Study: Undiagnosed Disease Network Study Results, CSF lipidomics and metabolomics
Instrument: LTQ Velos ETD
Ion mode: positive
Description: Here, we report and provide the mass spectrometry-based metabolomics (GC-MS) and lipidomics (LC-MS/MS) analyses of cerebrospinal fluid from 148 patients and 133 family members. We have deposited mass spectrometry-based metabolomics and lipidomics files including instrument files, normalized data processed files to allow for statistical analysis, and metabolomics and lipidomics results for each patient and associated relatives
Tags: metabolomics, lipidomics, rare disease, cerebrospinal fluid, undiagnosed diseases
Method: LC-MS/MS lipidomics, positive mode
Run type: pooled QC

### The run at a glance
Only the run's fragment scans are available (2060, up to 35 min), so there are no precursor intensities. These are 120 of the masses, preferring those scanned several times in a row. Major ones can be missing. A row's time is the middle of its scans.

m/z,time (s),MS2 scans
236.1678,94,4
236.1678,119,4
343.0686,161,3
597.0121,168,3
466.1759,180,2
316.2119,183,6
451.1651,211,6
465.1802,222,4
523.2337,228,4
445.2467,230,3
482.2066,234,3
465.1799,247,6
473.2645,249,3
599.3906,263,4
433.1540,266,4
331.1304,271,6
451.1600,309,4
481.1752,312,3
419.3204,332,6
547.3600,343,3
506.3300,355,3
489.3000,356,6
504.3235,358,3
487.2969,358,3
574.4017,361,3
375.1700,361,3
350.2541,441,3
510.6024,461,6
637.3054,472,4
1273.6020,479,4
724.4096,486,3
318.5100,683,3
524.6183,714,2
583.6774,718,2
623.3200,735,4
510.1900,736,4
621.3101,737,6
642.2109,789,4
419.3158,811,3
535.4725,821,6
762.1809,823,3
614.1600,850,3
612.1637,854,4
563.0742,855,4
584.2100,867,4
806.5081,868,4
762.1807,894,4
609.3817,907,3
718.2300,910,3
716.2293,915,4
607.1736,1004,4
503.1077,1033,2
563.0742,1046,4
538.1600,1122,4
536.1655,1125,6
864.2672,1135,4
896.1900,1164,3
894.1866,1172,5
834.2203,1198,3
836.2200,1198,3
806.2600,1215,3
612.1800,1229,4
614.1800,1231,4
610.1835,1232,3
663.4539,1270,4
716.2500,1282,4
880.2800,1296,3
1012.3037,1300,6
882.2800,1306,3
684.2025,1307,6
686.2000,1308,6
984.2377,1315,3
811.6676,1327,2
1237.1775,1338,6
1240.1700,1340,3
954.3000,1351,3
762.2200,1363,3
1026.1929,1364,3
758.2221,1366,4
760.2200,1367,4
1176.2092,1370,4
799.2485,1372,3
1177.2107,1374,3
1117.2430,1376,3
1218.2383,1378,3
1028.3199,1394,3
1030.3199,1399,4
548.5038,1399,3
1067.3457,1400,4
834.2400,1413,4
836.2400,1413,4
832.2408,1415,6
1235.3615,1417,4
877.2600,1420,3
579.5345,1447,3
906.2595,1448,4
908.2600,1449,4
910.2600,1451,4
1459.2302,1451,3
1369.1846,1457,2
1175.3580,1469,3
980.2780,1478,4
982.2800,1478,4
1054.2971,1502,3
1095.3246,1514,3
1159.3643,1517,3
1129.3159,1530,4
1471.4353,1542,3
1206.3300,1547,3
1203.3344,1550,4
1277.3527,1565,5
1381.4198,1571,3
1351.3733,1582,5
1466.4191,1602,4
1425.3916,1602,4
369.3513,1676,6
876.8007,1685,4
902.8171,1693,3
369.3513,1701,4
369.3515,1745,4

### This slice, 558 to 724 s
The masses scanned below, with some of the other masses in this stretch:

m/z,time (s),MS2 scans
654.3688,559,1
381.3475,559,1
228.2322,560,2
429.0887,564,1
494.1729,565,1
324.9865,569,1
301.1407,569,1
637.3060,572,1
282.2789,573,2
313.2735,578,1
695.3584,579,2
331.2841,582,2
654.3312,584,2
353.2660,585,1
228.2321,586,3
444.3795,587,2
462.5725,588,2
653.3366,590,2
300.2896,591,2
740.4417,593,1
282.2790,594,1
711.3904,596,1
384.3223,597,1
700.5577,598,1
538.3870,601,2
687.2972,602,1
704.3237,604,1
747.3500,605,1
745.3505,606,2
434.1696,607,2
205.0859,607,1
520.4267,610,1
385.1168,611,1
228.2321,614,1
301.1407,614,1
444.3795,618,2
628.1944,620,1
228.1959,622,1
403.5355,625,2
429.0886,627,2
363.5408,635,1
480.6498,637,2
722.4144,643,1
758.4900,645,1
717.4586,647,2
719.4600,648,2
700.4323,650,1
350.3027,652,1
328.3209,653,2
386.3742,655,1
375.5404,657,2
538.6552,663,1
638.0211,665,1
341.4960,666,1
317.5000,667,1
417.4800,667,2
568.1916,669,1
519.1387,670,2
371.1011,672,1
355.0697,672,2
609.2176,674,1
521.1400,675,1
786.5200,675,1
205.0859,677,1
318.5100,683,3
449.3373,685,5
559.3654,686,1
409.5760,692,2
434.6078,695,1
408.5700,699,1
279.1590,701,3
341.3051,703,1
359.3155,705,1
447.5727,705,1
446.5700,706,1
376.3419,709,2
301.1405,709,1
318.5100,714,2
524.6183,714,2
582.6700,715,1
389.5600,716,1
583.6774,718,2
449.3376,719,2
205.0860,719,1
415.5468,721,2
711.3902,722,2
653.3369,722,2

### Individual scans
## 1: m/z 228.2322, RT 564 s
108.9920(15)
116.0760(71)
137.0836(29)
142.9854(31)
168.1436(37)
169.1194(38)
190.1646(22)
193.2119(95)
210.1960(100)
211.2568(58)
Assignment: Ion formula probably C14H30NO+. A better scan would help confirm this.

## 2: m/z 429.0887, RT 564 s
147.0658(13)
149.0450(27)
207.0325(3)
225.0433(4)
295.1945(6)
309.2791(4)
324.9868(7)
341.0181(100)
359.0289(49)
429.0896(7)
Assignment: Likely siloxane background ion. Estimated probability 0.95.

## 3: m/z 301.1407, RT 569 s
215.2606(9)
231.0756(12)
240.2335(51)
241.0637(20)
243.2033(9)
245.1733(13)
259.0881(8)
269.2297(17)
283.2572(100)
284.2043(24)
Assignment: Ion formula C16H22NaO4+; adduct and structure open. This ion alone may not settle the call.

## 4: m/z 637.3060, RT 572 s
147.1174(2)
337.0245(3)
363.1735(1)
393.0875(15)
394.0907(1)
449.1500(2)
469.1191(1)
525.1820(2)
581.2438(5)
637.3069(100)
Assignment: Mass differences fit C4H8 to 581.2438. Low-mass fragments fit 147.1174 C11H15+.

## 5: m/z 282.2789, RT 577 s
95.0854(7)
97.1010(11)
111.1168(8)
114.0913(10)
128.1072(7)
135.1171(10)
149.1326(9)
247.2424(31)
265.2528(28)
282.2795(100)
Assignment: Tentatively the lipid FA 18:1 amide (C18H35NO, [M+H]+). Estimated probability 0.61.
Annotated peaks: 95.0854 C7H11+; 97.1010 C7H13+; 111.1168 C8H15+; 114.0913 C6H12NO+; 128.1072 C7H14NO+; 135.1171 C10H15+; 149.1326 C11H17+; 247.2424 C18H31+ loss of H2O + NH3; 265.2528 C18H33O+ loss of NH3; 282.2795 C18H36NO+ precursor

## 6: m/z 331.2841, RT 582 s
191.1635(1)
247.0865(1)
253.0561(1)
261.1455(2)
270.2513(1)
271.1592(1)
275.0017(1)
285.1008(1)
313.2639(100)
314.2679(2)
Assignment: Ion formula probably C19H39O4+. This ion alone may not settle the call. Much of the strong signal is not assigned to this ion.

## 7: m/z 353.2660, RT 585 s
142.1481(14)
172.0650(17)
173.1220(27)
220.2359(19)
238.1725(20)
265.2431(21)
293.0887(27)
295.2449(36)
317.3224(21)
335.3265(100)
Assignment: Ion formula probably C19H38NaO4+. This ion alone may not settle the call.

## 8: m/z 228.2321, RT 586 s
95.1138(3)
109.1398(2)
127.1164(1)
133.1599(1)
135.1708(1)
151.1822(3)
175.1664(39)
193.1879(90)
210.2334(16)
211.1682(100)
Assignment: Ion formula C14H30NO+; adduct and structure open. A better scan would help confirm this. Much of the strong signal is not assigned to this ion.

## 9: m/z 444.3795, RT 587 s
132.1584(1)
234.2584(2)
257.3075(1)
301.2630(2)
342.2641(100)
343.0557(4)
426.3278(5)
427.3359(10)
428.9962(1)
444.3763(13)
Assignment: Ion formula probably C24H50N3O4+. A better scan would help confirm this. Estimated probability 0.69.
Annotated peaks: 342.2641 C19H36NO4+; 444.3763 C24H50N3O4+ precursor

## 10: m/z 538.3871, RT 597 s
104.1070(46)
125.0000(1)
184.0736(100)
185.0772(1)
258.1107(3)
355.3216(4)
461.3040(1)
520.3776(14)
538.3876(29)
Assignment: lysophosphatidylcholine; LPC 19:0; C27H56NO7P; [M+H]+.
Annotated peaks: 104.1070 C5H14NO+; 184.0736 C5H15NO4P+; 520.3776 C27H55NO6P+ loss of H2O; 538.3876 C27H57NO7P+ precursor

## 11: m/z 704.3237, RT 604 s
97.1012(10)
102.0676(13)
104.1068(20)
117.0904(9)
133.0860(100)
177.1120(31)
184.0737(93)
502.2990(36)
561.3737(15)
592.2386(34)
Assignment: Low-mass fragments fit 133.0860 C6H13O3+, 104.1068 C5H14NO+, 97.1012 C7H13+.

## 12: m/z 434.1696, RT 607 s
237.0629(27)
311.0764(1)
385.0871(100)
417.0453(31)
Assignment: Ion formula probably C22H26F2N3O2S+. A better scan would help confirm this. Much of the strong signal is not assigned to this ion.

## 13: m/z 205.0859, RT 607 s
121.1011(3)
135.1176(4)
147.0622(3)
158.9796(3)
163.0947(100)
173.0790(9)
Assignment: Ion formula probably C12H13O3+. A better scan would help confirm this. Much of the strong signal is not assigned to this ion.

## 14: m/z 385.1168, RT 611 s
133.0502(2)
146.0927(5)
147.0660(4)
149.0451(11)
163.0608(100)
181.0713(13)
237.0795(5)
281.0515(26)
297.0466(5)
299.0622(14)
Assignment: Low-mass fragments fit 163.0608 C6H11O5+, 149.0451 C5H9O5+.

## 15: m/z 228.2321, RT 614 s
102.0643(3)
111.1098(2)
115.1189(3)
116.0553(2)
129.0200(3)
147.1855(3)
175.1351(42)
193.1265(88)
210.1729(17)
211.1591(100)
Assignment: Ion formula C14H30NO+; adduct and structure open. A better scan would help confirm this. Much of the strong signal is not assigned to this ion.

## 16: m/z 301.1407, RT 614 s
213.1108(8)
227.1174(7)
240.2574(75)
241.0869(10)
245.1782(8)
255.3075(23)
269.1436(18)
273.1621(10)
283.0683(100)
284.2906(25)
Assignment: Ion formula probably C16H22NaO4+. This ion alone may not settle the call.

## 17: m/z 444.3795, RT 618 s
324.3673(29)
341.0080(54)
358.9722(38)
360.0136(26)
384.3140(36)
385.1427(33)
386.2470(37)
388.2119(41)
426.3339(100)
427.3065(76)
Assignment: Likely siloxane background ion. A better scan would help confirm this. Estimated probability 0.93.

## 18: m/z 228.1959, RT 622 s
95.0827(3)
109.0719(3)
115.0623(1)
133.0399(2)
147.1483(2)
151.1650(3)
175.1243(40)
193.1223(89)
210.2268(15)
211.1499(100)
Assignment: Ion formula probably C13H26NO2+. A better scan would help confirm this. Much of the strong signal is not assigned to this ion.

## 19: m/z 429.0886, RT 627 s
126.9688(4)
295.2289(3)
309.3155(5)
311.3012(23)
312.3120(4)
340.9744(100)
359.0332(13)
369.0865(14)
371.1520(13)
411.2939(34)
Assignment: Likely siloxane background ion. A better scan would help confirm this. Estimated probability 0.93.

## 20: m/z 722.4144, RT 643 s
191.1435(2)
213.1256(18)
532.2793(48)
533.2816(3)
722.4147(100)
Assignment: Tentatively Antioxidant TH-1790, Cc1cc(C(C)(C)C)c(O)c(C)c1Cn1c(=O)n(Cc2c(C)cc(C(C)(C)C)c(O)c2C)c(=O)n(Cc2c(C)cc(C(C)(C)C)c(O)c2C)c1=O (C42H57N3O6, [M+Na]+). Estimated probability 0.57. Class: Benzene and substituted derivatives.
Annotated peaks: 191.1435 C13H19O+; 213.1256 C13H18NaO+; 532.2793 C29H39N3NaO5+; 722.4147 C42H57N3NaO6+ precursor
Candidates for C42H57N3O6 [M+Na]+, with the chance of each: Antioxidant TH-1790, Cc1cc(C(C)(C)C)c(O)c(C)c1Cn1c(=O)n(Cc2c(C)cc(C(C)(C)C)c(O)c2C)c(=O)n(Cc2c(C)cc(C(C)(C)C)c(O)c2C)c1=O, p=0.57; CCc1cc(Cn2c(=O)n(Cc3cc(CC)c(O)c(C(C)(C)C)c3)c(=O)n(Cc3cc(CC)c(O)c(C(C)(C)C)c3)c2=O)cc(C(C)(C)C)c1O, p=0.04; CC(C)c1cc(Cn2c(=O)n(Cc3cc(C(C)C)c(O)c(C(C)C)c3)c(=O)n(Cc3cc(C(C)C)c(O)c(C(C)C)c3)c2=O)cc(C(C)C)c1O, p=0.04; none of these, p=0.35

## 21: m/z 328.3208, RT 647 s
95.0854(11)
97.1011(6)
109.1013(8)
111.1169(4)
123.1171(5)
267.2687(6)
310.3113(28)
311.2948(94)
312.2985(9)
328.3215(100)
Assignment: [M+H]+ of C20H41NO2; probably NAE 18:0, CCCCCCCCCCCCCCCCCC(=O)NCCO or a near isomer. Estimated probability 0.70. Class: Organonitrogen compounds.
Annotated peaks: 95.0854 C7H11+; 97.1011 C7H13+; 109.1013 C8H13+; 111.1169 C8H15+; 123.1171 C9H15+; 267.2687 C18H35O+ loss of C2H7NO; 310.3113 C20H40NO+ loss of H2O; 311.2948 C20H39O2+ loss of NH3; 328.3215 C20H42NO2+ precursor

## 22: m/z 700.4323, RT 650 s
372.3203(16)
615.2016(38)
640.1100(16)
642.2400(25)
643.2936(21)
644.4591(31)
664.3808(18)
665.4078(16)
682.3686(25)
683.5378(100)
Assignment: Ion formula probably C42H58N3O6+. This ion alone may not settle the call.

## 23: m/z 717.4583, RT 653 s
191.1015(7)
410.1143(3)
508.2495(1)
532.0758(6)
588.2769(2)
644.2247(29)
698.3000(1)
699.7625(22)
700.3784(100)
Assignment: Comes out with scan 20, and together they fit one molecule, C42H57N3O6, as [M+Na]+ there and [M+NH4]+ here. The ion is then C42H61N4O6+.

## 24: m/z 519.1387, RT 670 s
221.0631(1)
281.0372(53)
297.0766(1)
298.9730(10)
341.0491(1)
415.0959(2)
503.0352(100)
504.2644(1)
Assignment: Likely siloxane background ion. A better scan would help confirm this. Estimated probability 0.93.

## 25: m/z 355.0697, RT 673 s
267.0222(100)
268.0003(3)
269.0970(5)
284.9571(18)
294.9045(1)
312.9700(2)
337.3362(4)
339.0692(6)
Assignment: Likely inorganic or metal-containing ion. A better scan would help confirm this. Estimated probability 0.78.

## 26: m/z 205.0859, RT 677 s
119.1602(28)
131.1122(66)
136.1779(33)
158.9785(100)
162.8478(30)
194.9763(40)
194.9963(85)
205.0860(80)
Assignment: Ion formula probably C12H13O3+. A better scan would help confirm this.

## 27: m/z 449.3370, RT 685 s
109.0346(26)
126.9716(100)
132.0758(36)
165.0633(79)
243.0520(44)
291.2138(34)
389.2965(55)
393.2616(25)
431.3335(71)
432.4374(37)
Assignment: Ion formula probably C26H45N2O4+. A better scan would help confirm this. Much of the strong signal is not assigned to this ion.

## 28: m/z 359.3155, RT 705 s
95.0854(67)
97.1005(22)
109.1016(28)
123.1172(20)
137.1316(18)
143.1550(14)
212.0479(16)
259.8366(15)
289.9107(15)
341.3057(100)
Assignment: Tentatively the lipid MG 18:0 (C21H42O4, [M+H]+). A better scan would help confirm this. Estimated probability 0.59.
Annotated peaks: 95.0854 C7H11+; 97.1005 C7H13+; 109.1016 C8H13+; 123.1172 C9H15+; 341.3057 C21H41O3+ loss of H2O

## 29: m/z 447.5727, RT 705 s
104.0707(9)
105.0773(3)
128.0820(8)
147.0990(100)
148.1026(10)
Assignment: Low-mass fragments fit 128.0820 C5H10N3O+, 104.0707 C4H10NO2+.

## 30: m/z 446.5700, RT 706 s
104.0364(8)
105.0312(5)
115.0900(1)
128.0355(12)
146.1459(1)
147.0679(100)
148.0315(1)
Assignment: Likely siloxane background ion. A better scan would help confirm this. Estimated probability 0.93.

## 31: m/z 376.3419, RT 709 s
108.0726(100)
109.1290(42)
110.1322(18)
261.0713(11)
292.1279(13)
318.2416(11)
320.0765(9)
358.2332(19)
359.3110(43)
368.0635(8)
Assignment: Ion formula probably C21H46NO4+. A better scan would help confirm this. Much of the strong signal is not assigned to this ion.

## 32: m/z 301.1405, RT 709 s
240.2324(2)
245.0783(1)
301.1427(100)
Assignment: Ion formula C16H22NaO4+; adduct and structure open. A better scan would help confirm this.

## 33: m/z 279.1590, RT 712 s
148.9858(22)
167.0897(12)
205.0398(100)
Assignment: Ion formula C16H23O4+; adduct and structure open. A better scan would help confirm this. Much of the strong signal is not assigned to this ion.

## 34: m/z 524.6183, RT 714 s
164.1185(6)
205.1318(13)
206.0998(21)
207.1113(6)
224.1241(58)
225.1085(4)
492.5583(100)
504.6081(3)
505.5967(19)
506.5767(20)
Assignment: Likely inorganic or metal-containing ion. A better scan would help confirm this. Estimated probability 0.76.

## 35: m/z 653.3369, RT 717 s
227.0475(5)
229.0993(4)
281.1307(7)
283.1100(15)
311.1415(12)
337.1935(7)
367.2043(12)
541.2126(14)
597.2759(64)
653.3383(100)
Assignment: Tentative formulas, best first: C34H55O8P2+, score 0.50. If right, neutral C34H54O8P2, [M+H]+. Under C34H55O8P2+: peaks explained: 597.2759 C30H47O8P2+, 541.2126 C26H39O8P2+, 367.2043 C20H32O4P+, 337.1935 C19H30O3P+, 311.1415 C16H24O4P+, 283.1100 C14H20O4P+, 281.1307 C15H22O3P+, 229.0993 C11H18O3P+, 227.0475 C10H12O4P+. Mass differences fit C4H8 to 597.2759.

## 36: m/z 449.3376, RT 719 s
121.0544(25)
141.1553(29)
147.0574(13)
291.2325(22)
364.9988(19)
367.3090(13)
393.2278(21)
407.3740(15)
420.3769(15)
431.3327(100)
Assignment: Ion formula probably C26H45N2O4+. A better scan would help confirm this.

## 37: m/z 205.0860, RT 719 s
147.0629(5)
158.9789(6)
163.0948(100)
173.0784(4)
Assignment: Ion formula C12H13O3+; adduct and structure open. A better scan would help confirm this. Much of the strong signal is not assigned to this ion.

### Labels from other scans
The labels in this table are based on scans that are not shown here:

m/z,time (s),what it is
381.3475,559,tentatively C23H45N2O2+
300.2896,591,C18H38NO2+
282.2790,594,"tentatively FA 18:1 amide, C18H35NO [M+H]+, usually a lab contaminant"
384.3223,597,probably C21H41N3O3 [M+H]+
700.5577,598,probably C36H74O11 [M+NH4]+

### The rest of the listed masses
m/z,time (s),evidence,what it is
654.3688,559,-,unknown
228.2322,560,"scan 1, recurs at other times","tentatively C14H30NO+ (perhaps background, or a peak's tail)"
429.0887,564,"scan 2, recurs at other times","probably a siloxane background ion (perhaps background, or a peak's tail)"
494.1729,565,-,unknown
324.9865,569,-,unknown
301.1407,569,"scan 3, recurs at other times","probably C16H22NaO4+ (perhaps background, or a peak's tail)"
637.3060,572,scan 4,unknown
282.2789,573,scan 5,"tentatively FA 18:1 amide, C18H35NO [M+H]+, usually a lab contaminant"
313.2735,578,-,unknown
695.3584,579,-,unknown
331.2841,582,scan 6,tentatively C19H39O4+ (the spectrum may be mixed)
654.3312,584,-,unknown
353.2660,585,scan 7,tentatively C19H38NaO4+
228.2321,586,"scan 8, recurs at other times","probably C14H30NO+ (the spectrum may be mixed) (perhaps background, or a peak's tail)"
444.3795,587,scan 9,tentatively C24H50N3O4+
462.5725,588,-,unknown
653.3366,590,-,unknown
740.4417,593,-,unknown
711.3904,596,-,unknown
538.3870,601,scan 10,"LPC 19:0, C27H56NO7P [M+H]+"
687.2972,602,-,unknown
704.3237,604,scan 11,unknown
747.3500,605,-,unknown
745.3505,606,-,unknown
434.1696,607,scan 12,tentatively C22H26F2N3O2S+ (the spectrum may be mixed)
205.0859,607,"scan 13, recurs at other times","tentatively C12H13O3+ (the spectrum may be mixed) (perhaps background, or a peak's tail)"
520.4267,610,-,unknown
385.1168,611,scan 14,unknown
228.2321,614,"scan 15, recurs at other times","probably C14H30NO+ (the spectrum may be mixed) (perhaps background, or a peak's tail)"
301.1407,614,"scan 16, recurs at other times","tentatively C16H22NaO4+ (perhaps background, or a peak's tail)"
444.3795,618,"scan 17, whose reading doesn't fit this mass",unknown
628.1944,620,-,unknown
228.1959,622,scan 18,tentatively C13H26NO2+ (the spectrum may be mixed)
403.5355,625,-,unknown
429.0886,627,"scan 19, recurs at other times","probably a siloxane background ion (perhaps background, or a peak's tail)"
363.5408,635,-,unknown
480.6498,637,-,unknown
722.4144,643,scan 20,"tentatively Antioxidant TH-1790, C42H57N3O6 [M+Na]+, usually a lab contaminant"
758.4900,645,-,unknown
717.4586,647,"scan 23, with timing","probably [M+NH4]+ of the molecule that gives 722.4144 (tentatively Antioxidant TH-1790), usually a lab contaminant"
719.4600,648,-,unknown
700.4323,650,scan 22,tentatively C42H58N3O6+
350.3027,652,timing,probably [M+Na]+ of the molecule that gives 328.3209 (likely NAE 18:0 or an isomer)
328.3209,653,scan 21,"likely NAE 18:0 or an isomer, C20H41NO2 [M+H]+"
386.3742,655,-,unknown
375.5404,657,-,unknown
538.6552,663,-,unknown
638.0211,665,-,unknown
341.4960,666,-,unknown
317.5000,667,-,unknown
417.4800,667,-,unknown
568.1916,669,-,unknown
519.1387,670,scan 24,probably a siloxane background ion
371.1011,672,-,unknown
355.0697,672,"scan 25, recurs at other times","probably an inorganic or metal-containing ion (perhaps background, or a peak's tail)"
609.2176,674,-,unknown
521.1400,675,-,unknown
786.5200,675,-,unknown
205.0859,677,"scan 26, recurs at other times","tentatively C12H13O3+ (perhaps background, or a peak's tail)"
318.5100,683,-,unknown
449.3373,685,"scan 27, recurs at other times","tentatively C26H45N2O4+ (the spectrum may be mixed) (perhaps background, or a peak's tail)"
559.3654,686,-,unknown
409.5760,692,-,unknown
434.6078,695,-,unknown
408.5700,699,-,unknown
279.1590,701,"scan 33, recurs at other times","probably C16H23O4+ (the spectrum may be mixed) (perhaps background, or a peak's tail)"
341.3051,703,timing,probably [M+H-H2O]+ of the molecule that gives 359.3155 (tentatively MG 18:0)
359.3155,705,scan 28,"tentatively MG 18:0, C21H42O4 [M+H]+"
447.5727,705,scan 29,unknown
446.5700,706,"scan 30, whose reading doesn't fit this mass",unknown
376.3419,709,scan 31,tentatively C21H46NO4+ (the spectrum may be mixed)
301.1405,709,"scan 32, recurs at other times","probably C16H22NaO4+ (perhaps background, or a peak's tail)"
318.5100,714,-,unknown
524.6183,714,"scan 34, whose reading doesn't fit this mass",unknown
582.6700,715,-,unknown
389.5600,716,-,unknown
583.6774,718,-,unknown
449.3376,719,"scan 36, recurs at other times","tentatively C26H45N2O4+ (perhaps background, or a peak's tail)"
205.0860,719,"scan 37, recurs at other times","probably C12H13O3+ (the spectrum may be mixed) (perhaps background, or a peak's tail)"
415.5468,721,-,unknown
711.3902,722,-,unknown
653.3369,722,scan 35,unknown

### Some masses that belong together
- At 643 s, 2 masses probably come from one molecule, tentatively Antioxidant TH-1790 (C42H57N3O6), usually a lab contaminant: 722.4144 [M+Na]+ and 717.4586 [M+NH4]+.
- At 653 s, 2 masses probably come from one molecule, likely NAE 18:0 or an isomer (C20H41NO2): 328.3209 [M+H]+ and 350.3027 [M+Na]+.
- At 705 s, 2 masses probably come from one molecule, tentatively MG 18:0 (C21H42O4): 359.3155 [M+H]+ and 341.3051 [M+H-H2O]+.